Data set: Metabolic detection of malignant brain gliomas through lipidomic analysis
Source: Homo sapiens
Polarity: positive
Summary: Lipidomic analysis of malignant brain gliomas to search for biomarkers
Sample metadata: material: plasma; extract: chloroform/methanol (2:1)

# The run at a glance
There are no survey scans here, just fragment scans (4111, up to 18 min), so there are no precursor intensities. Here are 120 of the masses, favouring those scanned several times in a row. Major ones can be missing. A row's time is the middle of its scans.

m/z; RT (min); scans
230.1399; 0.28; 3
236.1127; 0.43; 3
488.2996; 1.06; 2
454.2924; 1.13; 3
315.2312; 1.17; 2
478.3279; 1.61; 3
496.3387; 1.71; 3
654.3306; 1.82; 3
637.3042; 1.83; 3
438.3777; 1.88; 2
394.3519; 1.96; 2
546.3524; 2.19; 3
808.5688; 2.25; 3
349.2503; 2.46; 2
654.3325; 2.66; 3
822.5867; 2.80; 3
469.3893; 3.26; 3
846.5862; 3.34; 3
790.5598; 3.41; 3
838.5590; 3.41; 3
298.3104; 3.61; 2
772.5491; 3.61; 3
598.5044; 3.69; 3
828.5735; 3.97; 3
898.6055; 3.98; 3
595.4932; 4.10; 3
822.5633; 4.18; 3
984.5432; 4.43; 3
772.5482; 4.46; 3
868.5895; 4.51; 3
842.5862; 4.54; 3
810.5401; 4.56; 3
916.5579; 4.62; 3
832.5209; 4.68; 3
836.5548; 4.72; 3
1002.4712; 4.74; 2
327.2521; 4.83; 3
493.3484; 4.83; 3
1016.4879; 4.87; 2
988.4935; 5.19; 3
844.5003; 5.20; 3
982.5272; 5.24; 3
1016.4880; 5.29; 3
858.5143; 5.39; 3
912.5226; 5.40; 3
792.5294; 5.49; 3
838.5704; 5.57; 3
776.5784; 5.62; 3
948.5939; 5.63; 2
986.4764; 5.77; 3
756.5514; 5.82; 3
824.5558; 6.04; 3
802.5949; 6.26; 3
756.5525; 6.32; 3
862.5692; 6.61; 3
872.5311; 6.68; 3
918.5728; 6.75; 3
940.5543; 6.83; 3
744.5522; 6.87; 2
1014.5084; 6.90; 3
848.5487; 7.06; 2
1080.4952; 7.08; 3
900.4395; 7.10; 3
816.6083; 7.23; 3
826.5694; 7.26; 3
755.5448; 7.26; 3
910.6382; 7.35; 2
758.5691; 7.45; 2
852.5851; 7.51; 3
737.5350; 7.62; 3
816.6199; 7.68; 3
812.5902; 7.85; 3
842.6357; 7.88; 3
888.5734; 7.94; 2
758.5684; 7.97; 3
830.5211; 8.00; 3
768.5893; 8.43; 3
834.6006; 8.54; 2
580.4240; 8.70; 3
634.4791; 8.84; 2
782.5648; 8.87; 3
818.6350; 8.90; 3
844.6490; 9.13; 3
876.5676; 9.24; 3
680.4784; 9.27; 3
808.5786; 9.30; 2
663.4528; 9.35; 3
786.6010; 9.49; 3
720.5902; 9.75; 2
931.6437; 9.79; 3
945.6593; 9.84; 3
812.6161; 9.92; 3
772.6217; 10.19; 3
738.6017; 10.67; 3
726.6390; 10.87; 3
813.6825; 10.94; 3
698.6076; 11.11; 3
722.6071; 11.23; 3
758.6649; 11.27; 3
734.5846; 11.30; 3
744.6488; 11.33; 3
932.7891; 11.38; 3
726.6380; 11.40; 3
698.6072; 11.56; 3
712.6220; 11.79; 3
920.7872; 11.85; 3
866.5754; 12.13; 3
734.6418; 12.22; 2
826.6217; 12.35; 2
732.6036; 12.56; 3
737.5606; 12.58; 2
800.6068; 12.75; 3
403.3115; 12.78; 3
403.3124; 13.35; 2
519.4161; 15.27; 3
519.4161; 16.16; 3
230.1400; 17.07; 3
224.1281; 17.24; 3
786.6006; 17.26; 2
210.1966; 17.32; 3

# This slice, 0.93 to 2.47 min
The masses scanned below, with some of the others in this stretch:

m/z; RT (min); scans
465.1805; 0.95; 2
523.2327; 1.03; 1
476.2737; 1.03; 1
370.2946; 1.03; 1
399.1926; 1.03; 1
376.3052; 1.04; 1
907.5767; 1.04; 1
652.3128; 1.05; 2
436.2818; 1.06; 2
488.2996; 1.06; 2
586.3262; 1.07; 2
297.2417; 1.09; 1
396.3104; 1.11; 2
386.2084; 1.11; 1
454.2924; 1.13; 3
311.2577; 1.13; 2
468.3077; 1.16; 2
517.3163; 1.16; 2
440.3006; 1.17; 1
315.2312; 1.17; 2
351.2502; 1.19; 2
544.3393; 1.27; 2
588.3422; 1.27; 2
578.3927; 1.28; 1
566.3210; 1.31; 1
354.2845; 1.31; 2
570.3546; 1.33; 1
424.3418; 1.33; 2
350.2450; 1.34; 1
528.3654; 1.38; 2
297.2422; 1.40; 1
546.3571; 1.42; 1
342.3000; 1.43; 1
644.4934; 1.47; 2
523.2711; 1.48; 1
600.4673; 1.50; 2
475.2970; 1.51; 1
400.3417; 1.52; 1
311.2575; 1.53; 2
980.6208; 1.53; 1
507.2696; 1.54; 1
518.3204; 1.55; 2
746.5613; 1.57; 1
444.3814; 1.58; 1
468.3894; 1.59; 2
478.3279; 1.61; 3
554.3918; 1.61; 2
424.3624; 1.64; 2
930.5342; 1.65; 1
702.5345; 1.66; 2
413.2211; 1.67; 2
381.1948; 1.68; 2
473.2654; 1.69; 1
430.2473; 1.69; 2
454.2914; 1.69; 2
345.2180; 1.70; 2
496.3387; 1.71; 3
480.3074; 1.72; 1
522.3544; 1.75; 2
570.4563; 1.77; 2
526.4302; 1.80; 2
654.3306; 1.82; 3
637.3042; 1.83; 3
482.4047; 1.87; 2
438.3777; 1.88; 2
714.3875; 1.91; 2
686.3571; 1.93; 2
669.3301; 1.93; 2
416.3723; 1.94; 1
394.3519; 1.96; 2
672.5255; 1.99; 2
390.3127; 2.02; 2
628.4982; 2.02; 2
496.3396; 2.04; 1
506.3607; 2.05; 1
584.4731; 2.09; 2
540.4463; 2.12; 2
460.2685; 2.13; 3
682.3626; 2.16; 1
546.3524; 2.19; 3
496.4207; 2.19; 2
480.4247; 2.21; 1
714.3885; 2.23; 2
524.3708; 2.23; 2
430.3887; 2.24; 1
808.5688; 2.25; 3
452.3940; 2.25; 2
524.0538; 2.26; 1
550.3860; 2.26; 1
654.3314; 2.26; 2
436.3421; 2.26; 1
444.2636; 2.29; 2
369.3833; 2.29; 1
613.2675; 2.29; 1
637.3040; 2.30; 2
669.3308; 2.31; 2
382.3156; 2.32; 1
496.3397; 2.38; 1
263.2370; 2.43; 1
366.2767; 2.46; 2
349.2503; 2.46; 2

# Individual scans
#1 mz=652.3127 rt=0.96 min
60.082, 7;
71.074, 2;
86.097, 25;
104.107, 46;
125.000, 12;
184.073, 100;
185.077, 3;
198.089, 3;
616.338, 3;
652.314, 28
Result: Low-mass fragments fit 104.107 C5H14NO+, 86.097 C5H12N+, 60.082 C3H10N+. Often a marker: 104.107 (choline); isomers are possible.

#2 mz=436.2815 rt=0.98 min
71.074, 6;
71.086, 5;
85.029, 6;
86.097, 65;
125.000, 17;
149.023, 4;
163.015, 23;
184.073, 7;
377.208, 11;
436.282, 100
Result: Tentatively the lipid LPC 13:0 (C21H44NO7P, [M+H-H2O]+). Estimated probability 0.64.
Assigned peaks: 436.282: C21H43NO6P+ precursor; 377.208: C18H34O6P+ (loss of C3H9N); 163.015: C5H8O4P+; 149.023: C8H5O3+; 125.000: C2H6O4P+; 86.097: C5H12N+; 85.029: C4H5O2+; 71.086: C5H11+

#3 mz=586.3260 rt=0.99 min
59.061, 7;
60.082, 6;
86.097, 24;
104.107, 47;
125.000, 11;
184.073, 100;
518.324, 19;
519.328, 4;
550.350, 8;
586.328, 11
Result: Low-mass fragments fit 104.107 C5H14NO+, 86.097 C5H12N+, 60.082 C3H10N+, 59.061 C2H7N2+. Often a marker: 104.107 (choline); isomers are possible.

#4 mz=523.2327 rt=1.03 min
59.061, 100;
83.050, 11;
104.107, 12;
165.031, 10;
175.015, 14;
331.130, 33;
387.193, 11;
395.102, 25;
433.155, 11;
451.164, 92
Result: Low-mass fragments fit 104.107 C5H14NO+, 59.061 C2H7N2+.

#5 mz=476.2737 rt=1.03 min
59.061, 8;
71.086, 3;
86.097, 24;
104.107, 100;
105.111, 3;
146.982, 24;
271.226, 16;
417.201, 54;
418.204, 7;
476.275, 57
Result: Tentatively the lipid LPC 13:0 (C21H44NO7P, [M+Na]+). Estimated probability 0.67.
Assigned peaks: 476.275: C21H44NNaO7P+ precursor; 417.201: C18H35NaO7P+ (loss of C3H9N); 271.226: C16H31O3+; 146.982: C2H5NaO4P+; 104.107: C5H14NO+; 86.097: C5H12N+

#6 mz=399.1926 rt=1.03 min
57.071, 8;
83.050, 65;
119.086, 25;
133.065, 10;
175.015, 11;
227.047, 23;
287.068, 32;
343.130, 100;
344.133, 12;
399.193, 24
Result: Neutral losses: C4H8 to 343.130. Low-mass fragments fit 119.086 C9H11+, 57.071 C4H9+. Formula candidates: C22H27N2O5+ 0.15.

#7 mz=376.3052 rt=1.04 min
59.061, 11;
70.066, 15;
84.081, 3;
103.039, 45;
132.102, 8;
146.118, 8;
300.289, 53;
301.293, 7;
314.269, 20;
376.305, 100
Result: Ion C20H42NO5+, likely [M+H]+ of C20H41NO5; structure open. Estimated probability 0.85.
Assigned peaks: 376.305: C20H42NO5+ precursor; 314.269: C18H36NO3+ (loss of C2H6O2); 300.289: C18H38NO2+ (loss of C2H4O3); 146.118: C7H16NO2+; 132.102: C6H14NO2+; 103.039: C4H7O3+; 84.081: C5H10N+; 70.066: C4H8N+

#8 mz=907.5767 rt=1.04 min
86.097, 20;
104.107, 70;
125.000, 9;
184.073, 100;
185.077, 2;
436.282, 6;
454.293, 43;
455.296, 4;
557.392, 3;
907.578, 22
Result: Comes out with scan 2, and the two masses fit one molecule, C21H44NO7P, as [M+H-H2O]+ there and [2M+H]+ here. So this ion is probably C42H89N2O14P2+.
Assigned peaks: 907.578: C42H89N2O14P2+ precursor; 454.293: C21H45NO7P+; 436.282: C21H43NO6P+; 125.000: C2H6O4P+; 104.107: C5H14NO+; 86.097: C5H12N+

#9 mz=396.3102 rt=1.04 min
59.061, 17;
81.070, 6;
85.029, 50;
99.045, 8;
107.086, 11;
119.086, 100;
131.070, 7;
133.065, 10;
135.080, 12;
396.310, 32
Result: Tentative composition C23H42NO4+. Estimated probability 0.88.
Assigned peaks: 396.310: C23H42NO4+ precursor; 135.080: C9H11O+; 133.065: C9H9O+; 131.070: C6H11O3+; 119.086: C9H11+; 107.086: C8H11+; 99.045: C5H7O2+; 85.029: C4H5O2+; 81.070: C6H9+

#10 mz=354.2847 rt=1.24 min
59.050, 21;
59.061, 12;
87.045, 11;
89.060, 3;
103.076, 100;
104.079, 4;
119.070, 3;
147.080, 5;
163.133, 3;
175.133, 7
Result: Ion C17H40NO6+, likely [M+NH4]+ of C17H36O6; structure open. Estimated probability 0.93.
Structure candidates for C17H36O6 [M+NH4]+, most likely first: CCCCOCCOCCOCOCCOCCOCCCC, p=42%; not listed, p=58%
Assigned peaks: 175.133: C9H19O3+; 147.080: C10H11O+; 103.076: C5H11O2+; 87.045: C4H7O2+; 59.050: C3H7O+

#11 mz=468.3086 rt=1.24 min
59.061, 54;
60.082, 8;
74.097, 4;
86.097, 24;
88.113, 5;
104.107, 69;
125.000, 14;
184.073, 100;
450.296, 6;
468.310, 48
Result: Fragments are those of a lysophosphatidylcholine. Mass fits LPC 14:0, C22H46NO7P, as [M+H]+.
Assigned peaks: 468.310: C22H47NO7P+ precursor; 450.296: C22H45NO6P+ (loss of H2O); 125.000: C2H6O4P+; 104.107: C5H14NO+; 88.113: C5H14N+; 86.097: C5H12N+; 74.097: C4H12N+; 60.082: C3H10N+

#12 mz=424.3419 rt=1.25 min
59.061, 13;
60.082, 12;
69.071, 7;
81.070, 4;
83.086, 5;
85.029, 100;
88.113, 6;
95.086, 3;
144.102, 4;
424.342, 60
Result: The ion is C25H46NO4+. Estimated probability 1.00. Likely class: Fatty Acyls.
Assigned peaks: 424.342: C25H46NO4+ precursor; 88.113: C5H14N+; 85.029: C4H5O2+; 83.086: C6H11+; 69.071: C5H9+; 60.082: C3H10N+

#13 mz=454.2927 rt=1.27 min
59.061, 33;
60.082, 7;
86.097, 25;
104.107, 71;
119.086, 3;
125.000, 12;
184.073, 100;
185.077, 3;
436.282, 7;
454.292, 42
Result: This mass peaks at the same time as that of scan 2, and together they fit one molecule, C21H44NO7P, as [M+H-H2O]+ there and [M+H]+ here. lysophosphatidylcholine; LPC 13:0; C21H44NO7P; [M+H]+. Branching and the place of the chain on the backbone are not determined.
Assigned peaks: 454.292: C21H45NO7P+ precursor; 436.282: C21H43NO6P+ (loss of H2O); 125.000: C2H6O4P+; 104.107: C5H14NO+; 86.097: C5H12N+; 60.082: C3H10N+

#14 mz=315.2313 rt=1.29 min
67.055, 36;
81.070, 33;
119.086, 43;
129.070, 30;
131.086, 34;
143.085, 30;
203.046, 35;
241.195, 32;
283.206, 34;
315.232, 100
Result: The ion is C21H31O2+. Estimated probability 0.98.
Assigned peaks: 315.232: C21H31O2+ precursor; 283.206: C20H27O+ (loss of CH4O); 241.195: C18H25+ (loss of C3H6O2); 143.085: C11H11+; 131.086: C10H11+; 129.070: C10H9+; 119.086: C9H11+; 81.070: C6H9+; 67.055: C5H7+

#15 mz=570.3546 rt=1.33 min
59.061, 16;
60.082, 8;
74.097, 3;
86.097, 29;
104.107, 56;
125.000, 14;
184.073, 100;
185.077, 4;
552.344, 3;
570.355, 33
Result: lysophosphatidylcholine; LPC 22:5; C30H52NO7P; [M+H]+.
Assigned peaks: 570.355: C30H53NO7P+ precursor; 125.000: C2H6O4P+; 104.107: C5H14NO+; 86.097: C5H12N+; 60.082: C3H10N+

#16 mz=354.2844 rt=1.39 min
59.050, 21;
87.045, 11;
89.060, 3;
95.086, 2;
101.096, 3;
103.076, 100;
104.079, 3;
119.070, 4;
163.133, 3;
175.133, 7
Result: Ion C17H40NO6+, likely [M+NH4]+ of C17H36O6; structure open. Estimated probability 0.94.
Structure candidates for C17H36O6 [M+NH4]+, most likely first: CCCCOCCOCCOCOCCOCCOCCCC, p=42%; not listed, p=58%
Assigned peaks: 175.133: C9H19O3+; 103.076: C5H11O2+; 87.045: C4H7O2+; 59.050: C3H7O+

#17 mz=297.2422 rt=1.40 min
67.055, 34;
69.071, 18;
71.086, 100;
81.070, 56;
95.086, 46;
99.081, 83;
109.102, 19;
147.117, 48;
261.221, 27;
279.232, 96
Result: The ion is C18H33O3+. Estimated probability 1.00.
Assigned peaks: 279.232: C18H31O2+ (loss of H2O); 261.221: C18H29O+ (loss of 2 H2O); 147.117: C11H15+; 109.102: C8H13+; 99.081: C6H11O+; 95.086: C7H11+; 81.070: C6H9+; 71.086: C5H11+; 69.071: C5H9+; 67.055: C5H7+

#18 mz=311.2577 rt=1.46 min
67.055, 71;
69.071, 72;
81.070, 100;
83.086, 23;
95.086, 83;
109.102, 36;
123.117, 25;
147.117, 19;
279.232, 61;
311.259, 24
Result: The ion is C19H35O3+. Estimated probability 0.99.
Assigned peaks: 311.259: C19H35O3+ precursor; 279.232: C18H31O2+ (loss of CH4O); 147.117: C11H15+; 123.117: C9H15+; 109.102: C8H13+; 95.086: C7H11+; 83.086: C6H11+; 81.070: C6H9+; 69.071: C5H9+; 67.055: C5H7+

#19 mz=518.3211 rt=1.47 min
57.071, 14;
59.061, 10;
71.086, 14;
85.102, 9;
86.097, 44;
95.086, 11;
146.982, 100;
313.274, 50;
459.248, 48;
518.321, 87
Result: The ion is C24H50NNaO7P+. Estimated probability 1.00.
Assigned peaks: 518.321: C24H50NNaO7P+ precursor; 459.248: C21H41NaO7P+ (loss of C3H9N); 313.274: C19H37O3+; 146.982: C2H5NaO4P+; 95.086: C7H11+; 86.097: C5H12N+; 85.102: C6H13+; 71.086: C5H11+; 57.071: C4H9+

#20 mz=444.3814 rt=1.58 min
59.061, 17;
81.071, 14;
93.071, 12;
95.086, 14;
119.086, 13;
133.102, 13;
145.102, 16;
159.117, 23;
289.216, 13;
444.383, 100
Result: Tentative composition C29H50NO2+. Estimated probability 0.63.
Structure candidates for C29H46O2 [M+NH4]+, most likely first: CC(=O)OC1CCC2(C)C(=CC=C3C2CCC2(C)C3CCC2C(C)CCCC(C)C)C1, p=5%; CC(=O)OC1CCC2(C)C(CC=C3C4=CCC(C(C)CCCC(C)C)C4(C)CCC32)C1, p=5%; not listed, p=90%
Assigned peaks: 444.383: C29H50NO2+ precursor; 289.216: C19H29O2+; 159.117: C12H15+; 145.102: C11H13+; 133.102: C10H13+; 119.086: C9H11+; 95.086: C7H11+; 93.071: C7H9+; 81.071: C6H9+

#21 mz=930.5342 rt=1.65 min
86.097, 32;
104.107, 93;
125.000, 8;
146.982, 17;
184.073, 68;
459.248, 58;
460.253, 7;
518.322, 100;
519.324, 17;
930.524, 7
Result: Low-mass fragments fit 104.107 C5H14NO+, 86.097 C5H12N+. Often a marker: 104.107 (choline); isomers are possible.

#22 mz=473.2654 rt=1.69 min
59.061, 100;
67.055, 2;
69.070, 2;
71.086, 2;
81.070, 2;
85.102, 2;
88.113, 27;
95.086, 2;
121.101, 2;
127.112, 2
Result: Low-mass fragments fit 88.113 C5H14N+, 59.061 C2H7N2+. Formula candidates: C26H37N2O6+ 0.11.

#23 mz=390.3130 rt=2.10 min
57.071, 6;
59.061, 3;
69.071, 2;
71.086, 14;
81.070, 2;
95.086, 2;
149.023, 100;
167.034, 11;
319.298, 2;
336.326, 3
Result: Low-mass fragments fit 71.086 C5H11+, 57.071 C4H9+. Formula candidates: C21H45NO3P+ 0.42.

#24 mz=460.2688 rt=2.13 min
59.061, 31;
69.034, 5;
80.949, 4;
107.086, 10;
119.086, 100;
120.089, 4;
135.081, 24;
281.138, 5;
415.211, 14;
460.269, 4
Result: Neutral losses: C2H7N to 415.211. Low-mass fragments fit 119.086 C9H11+, 107.086 C8H11+, 59.061 C2H7N2+. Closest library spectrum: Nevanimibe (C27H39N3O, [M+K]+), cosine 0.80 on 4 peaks; too weak to name it.

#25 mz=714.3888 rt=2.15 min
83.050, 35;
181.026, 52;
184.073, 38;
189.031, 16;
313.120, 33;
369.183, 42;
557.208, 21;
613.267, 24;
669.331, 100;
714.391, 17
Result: Neutral losses: C2H7N to 669.331.

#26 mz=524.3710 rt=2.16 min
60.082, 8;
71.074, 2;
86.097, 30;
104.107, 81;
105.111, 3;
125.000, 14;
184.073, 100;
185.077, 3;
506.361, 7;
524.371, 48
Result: Level 3: LPC 18:0 | C26H54NO7P | [M+H]+. Branching and the place of the chain on the backbone are not determined.
Assigned peaks: 524.371: C26H55NO7P+ precursor; 506.361: C26H53NO6P+ (loss of H2O); 125.000: C2H6O4P+; 104.107: C5H14NO+; 86.097: C5H12N+; 60.082: C3H10N+

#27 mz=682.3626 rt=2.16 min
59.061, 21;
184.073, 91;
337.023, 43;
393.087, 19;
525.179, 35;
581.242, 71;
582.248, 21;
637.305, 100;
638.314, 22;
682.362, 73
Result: Neutral losses: C2H7N to 637.305. Low-mass fragments fit 59.061 C2H7N2+.

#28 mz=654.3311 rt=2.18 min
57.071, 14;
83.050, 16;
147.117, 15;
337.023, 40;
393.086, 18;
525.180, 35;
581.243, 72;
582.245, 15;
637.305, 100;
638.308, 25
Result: Tentative composition C33H54NO8P2+. Estimated probability 0.79.
Structure candidates for C33H50O8P2 [M+NH4]+, most likely first: CC(C)(C)c1ccc(OP2(=O)OCC3(CO2)COP(=O)(Oc2ccc(C(C)(C)C)cc2C(C)(C)C)OC3)c(C(C)(C)C)c1, p=51%; not listed, p=49%
Assigned peaks: 637.305: C33H51O8P2+ (loss of NH3); 581.243: C29H43O8P2+ (loss of C4H11N); 525.180: C25H35O8P2+; 393.086: C15H23O8P2+; 147.117: C11H15+; 83.050: C5H7O+; 57.071: C4H9+

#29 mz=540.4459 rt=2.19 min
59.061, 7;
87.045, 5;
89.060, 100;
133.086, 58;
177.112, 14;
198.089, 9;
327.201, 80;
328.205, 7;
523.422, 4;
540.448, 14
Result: Tentatively CCCCCCCCCCCCCCOCCOCCOCCOCCOCCOCCOCCO or a related isomer (C28H58O8, [M+NH4]+). Estimated probability 0.60. Likely class: Organooxygen compounds.
Assigned peaks: 540.448: C28H62NO8+ precursor; 327.201: C14H31O8+; 87.045: C4H7O2+

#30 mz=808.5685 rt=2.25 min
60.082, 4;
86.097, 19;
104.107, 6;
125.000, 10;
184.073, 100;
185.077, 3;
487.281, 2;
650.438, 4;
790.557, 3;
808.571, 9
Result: Ion C42H83NO11P+, likely [M+H]+ of C42H82NO11P; structure open. Estimated probability 0.86.
Assigned peaks: 808.571: C42H83NO11P+ precursor; 125.000: C2H6O4P+; 104.107: C5H14NO+; 86.097: C5H12N+; 60.082: C3H10N+

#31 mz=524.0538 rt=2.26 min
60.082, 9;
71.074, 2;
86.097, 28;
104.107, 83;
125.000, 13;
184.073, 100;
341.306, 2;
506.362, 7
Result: Low-mass fragments fit 104.107 C5H14NO+, 86.097 C5H12N+, 60.082 C3H10N+. Often a marker: 104.107 (choline); isomers are possible.

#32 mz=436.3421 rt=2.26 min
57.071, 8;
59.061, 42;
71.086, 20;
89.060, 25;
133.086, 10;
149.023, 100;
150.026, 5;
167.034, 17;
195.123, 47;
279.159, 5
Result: Ion C26H46NO4+, likely [M+NH4]+ of C26H42O4; structure open. Estimated probability 0.86.
Assigned peaks: 279.159: C16H23O4+; 167.034: C8H7O4+; 149.023: C8H5O3+; 71.086: C5H11+; 57.071: C4H9+

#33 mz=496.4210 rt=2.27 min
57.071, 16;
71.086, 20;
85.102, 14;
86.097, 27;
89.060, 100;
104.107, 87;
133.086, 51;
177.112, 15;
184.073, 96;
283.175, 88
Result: Low-mass fragments fit 104.107 C5H14NO+, 89.060 C4H9O2+, 86.097 C5H12N+, 85.102 C6H13+, 71.086 C5H11+, 57.071 C4H9+. Often a marker: 104.107 (choline), 89.060 (polyethylene glycol unit); isomers are possible.

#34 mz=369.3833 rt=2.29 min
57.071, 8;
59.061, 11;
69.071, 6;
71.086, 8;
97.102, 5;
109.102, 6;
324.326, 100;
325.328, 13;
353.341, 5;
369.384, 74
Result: [M+H]+ of C23H48N2O; probably Stearamidopropyl dimethylamine, CCCCCCCCCCCCCCCCCC(=O)NCCCN(C)C or a near isomer. Estimated probability 0.74. Likely class: Fatty Acyls.
Assigned peaks: 369.384: C23H49N2O+ precursor; 324.326: C21H42NO+ (loss of C2H7N); 109.102: C8H13+; 97.102: C7H13+; 71.086: C5H11+; 69.071: C5H9+; 59.061: C2H7N2+; 57.071: C4H9+

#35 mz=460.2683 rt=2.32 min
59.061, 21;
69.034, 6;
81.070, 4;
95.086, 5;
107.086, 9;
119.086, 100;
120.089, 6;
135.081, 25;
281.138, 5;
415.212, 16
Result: Neutral losses: C2H7N to 415.212. Low-mass fragments fit 119.086 C9H11+, 107.086 C8H11+, 59.061 C2H7N2+. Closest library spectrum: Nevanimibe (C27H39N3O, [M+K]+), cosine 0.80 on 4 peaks; too weak to name it.

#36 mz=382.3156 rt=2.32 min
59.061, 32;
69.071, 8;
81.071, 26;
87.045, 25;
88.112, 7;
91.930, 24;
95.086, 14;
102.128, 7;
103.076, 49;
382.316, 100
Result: Low-mass fragments fit 102.128 C6H16N+, 95.086 C7H11+, 88.112 C5H14N+, 87.045 C4H7O2+, 81.071 C6H9+, 69.071 C5H9+, 59.061 C2H7N2+. Formula candidates: C20H40N5O2+ 0.23.

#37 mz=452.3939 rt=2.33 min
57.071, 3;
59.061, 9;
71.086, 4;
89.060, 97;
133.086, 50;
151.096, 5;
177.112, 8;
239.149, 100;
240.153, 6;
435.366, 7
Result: [M+NH4]+ of C24H50O6; probably CCCCCCCCCCCCCCOCCOCCOCCOCCOCCO or a near isomer. Estimated probability 0.75.
Assigned peaks: 435.366: C24H51O6+ (loss of NH3); 239.149: C10H23O6+; 151.096: C6H15O4+

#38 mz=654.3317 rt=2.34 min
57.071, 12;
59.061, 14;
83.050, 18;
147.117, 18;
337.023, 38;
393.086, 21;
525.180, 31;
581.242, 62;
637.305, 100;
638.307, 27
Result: Tentative composition C33H54NO8P2+. Estimated probability 0.79.
Structure candidates for C33H50O8P2 [M+NH4]+, most likely first: CC(C)(C)c1ccc(OP2(=O)OCC3(CO2)COP(=O)(Oc2ccc(C(C)(C)C)cc2C(C)(C)C)OC3)c(C(C)(C)C)c1, p=51%; not listed, p=49%
Assigned peaks: 637.305: C33H51O8P2+ (loss of NH3); 581.242: C29H43O8P2+ (loss of C4H11N); 525.180: C25H35O8P2+; 393.086: C15H23O8P2+; 147.117: C11H15+; 83.050: C5H7O+; 57.071: C4H9+

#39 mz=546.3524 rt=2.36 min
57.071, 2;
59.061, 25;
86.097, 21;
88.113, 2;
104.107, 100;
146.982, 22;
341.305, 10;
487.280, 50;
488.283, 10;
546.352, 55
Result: This mass peaks at the same time as that of scan 26, and the two masses fit one molecule, C26H54NO7P, as [M+H]+ there and [M+Na]+ here. The ion is then C26H54NNaO7P+.
Assigned peaks: 546.352: C26H54NNaO7P+ precursor; 487.280: C23H45NaO7P+ (loss of C3H9N); 341.305: C21H41O3+; 146.982: C2H5NaO4P+; 104.107: C5H14NO+; 86.097: C5H12N+

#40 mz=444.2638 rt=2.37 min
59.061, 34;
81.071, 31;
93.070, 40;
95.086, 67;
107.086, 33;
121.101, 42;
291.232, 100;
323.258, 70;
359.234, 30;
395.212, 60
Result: Low-mass fragments fit 121.101 C9H13+, 107.086 C8H11+, 95.086 C7H11+, 93.070 C7H9+, 81.071 C6H9+, 59.061 C2H7N2+.

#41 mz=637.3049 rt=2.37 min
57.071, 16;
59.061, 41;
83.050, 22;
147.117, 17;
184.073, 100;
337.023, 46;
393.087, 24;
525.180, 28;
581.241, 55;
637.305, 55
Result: Low-mass fragments fit 147.117 C11H15+, 59.061 C2H7N2+, 57.071 C4H9+.

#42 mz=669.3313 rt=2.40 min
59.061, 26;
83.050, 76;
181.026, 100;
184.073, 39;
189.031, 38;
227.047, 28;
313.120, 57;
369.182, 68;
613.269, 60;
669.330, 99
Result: Neutral losses: C4H8 to 613.269. Low-mass fragments fit 59.061 C2H7N2+. Formula candidates: C41H46N2NaO5+ 0.10.

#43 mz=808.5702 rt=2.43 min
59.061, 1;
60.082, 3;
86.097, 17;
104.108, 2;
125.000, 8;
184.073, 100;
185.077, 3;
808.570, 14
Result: Ion C42H83NO11P+, likely [M+H]+ of C42H82NO11P; structure open. Estimated probability 0.88.
Assigned peaks: 808.570: C42H83NO11P+ precursor; 125.000: C2H6O4P+; 86.097: C5H12N+

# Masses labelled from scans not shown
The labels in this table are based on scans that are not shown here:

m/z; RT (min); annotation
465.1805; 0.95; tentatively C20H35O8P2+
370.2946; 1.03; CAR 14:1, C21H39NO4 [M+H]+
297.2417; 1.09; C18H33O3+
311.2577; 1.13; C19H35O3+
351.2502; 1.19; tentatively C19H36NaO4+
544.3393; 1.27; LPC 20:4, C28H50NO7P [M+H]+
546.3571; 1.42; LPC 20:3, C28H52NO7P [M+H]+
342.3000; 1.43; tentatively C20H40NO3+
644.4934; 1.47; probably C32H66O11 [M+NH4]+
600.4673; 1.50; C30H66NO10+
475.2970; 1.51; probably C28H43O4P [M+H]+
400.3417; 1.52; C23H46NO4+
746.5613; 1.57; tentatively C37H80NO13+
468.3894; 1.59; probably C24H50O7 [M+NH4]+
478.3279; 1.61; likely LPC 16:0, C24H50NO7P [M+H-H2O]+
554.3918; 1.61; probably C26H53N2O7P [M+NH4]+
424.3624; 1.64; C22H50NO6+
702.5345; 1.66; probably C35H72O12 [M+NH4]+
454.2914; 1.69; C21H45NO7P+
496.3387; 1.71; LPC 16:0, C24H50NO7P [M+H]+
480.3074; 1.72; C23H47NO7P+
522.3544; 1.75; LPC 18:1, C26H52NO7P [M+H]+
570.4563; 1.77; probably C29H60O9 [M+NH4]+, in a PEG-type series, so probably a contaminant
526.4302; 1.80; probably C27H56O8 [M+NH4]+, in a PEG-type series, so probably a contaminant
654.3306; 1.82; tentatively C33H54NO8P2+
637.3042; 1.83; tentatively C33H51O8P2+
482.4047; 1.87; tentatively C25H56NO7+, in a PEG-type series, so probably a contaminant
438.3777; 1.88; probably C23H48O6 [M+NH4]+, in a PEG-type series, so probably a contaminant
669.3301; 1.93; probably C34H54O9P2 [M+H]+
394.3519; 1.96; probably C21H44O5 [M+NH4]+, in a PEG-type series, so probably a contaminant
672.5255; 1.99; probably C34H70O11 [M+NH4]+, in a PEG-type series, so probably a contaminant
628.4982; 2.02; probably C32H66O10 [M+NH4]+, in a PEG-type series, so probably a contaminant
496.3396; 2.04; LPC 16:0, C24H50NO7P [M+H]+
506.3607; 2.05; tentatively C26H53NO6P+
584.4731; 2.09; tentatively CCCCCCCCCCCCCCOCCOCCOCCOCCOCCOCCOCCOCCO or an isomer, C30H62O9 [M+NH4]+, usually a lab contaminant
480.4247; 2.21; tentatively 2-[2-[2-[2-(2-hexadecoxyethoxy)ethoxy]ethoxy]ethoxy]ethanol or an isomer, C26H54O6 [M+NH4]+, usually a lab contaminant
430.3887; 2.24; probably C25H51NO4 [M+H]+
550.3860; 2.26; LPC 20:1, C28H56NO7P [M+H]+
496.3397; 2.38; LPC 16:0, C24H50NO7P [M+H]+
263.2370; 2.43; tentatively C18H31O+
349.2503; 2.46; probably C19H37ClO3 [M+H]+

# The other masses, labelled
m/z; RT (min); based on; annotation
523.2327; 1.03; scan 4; unassigned
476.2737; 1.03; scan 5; tentatively LPC 13:0, C21H44NO7P [M+Na]+, often an added standard
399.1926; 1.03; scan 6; unassigned
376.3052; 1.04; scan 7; probably C20H41NO5 [M+H]+
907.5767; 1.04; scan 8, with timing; probably [2M+H]+ of the molecule that gives 476.2737 (tentatively LPC 13:0), often an added standard
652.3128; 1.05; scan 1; unassigned
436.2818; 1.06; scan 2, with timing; probably [M+H-H2O]+ of the molecule that gives 454.2924 (LPC 13:0)
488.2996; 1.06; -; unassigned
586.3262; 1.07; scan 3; unassigned
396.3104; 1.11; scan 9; tentatively C23H42NO4+
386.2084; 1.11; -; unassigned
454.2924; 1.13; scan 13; LPC 13:0, C21H44NO7P [M+H]+
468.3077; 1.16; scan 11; LPC 14:0, C22H46NO7P [M+H]+
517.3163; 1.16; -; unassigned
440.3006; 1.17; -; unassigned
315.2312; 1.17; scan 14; C21H31O2+
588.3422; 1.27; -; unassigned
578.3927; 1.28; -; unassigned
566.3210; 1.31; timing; probably [M+Na]+ of the molecule that gives 544.3393 (LPC 20:4)
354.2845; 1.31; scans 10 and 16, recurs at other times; probably C17H36O6 [M+NH4]+ (perhaps background, or a peak's tail)
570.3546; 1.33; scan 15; LPC 22:5, C30H52NO7P [M+H]+
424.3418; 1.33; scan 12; C25H46NO4+
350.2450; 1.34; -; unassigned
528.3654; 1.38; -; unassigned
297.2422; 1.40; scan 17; C18H33O3+
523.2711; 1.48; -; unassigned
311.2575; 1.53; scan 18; C19H35O3+
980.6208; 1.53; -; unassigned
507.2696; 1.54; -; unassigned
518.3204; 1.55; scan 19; C24H50NNaO7P+
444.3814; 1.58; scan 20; tentatively C29H50NO2+
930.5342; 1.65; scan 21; unassigned
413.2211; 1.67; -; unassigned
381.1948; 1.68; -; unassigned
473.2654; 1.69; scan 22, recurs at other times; unassigned (perhaps background, or a peak's tail)
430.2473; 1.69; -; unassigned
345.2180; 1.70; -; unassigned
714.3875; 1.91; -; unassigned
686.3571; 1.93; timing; probably [M+NH4]+ of the molecule that gives 669.3301 (C34H54O9P2)
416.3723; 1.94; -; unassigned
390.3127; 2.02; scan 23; unassigned
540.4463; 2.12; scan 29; tentatively CCCCCCCCCCCCCCOCCOCCOCCOCCOCCOCCOCCO or an isomer, C28H58O8 [M+NH4]+, usually a lab contaminant
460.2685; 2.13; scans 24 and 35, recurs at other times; unassigned (perhaps background, or a peak's tail)
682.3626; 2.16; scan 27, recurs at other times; unassigned (perhaps background, or a peak's tail)
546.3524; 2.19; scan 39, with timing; probably [M+Na]+ of the molecule that gives 524.3708 (LPC 18:0)
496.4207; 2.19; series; likely a PEG-type polymer or detergent, in a series with steps of C2H4O
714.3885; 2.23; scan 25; unassigned
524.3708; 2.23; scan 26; LPC 18:0, C26H54NO7P [M+H]+
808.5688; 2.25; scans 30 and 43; probably C42H82NO11P [M+H]+
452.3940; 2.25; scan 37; likely CCCCCCCCCCCCCCOCCOCCOCCOCCOCCO or an isomer, C24H50O6 [M+NH4]+, usually a lab contaminant
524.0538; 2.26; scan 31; unassigned
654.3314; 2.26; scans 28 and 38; tentatively C33H54NO8P2+
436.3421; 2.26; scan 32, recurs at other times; probably C26H42O4 [M+NH4]+ (perhaps background, or a peak's tail)
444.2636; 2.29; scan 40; unassigned
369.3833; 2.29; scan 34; likely Stearamidopropyl dimethylamine or an isomer, C23H48N2O [M+H]+, usually a lab contaminant
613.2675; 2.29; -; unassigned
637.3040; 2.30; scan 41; unassigned
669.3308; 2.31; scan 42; unassigned
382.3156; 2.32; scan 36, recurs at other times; unassigned (perhaps background, or a peak's tail)
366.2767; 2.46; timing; probably [M+NH4]+ of the molecule that gives 349.2503 (C19H37ClO3)

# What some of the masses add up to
- At 1.03 min, 2 masses probably come from one molecule, tentatively LPC 13:0 (C21H44NO7P), often an added standard: 476.2737 [M+Na]+ and 907.5767 [2M+H]+.
- At 1.13 min, 2 masses probably come from one molecule, LPC 13:0 (C21H44NO7P): 454.2924 [M+H]+ and 436.2818 [M+H-H2O]+.
- At 1.27 min, 2 masses probably come from one molecule, LPC 20:4 (C28H50NO7P): 544.3393 [M+H]+ and 566.3210 [M+Na]+.
- At 1.93 min, 2 masses probably come from one molecule, C34H54O9P2: 669.3301 [M+H]+ and 686.3571 [M+NH4]+.
- At 2.23 min, 2 masses probably come from one molecule, LPC 18:0 (C26H54NO7P): 524.3708 [M+H]+ and 546.3524 [M+Na]+.
- At 2.46 min, 2 masses probably come from one molecule, C19H37ClO3: 349.2503 [M+H]+ and 366.2767 [M+NH4]+.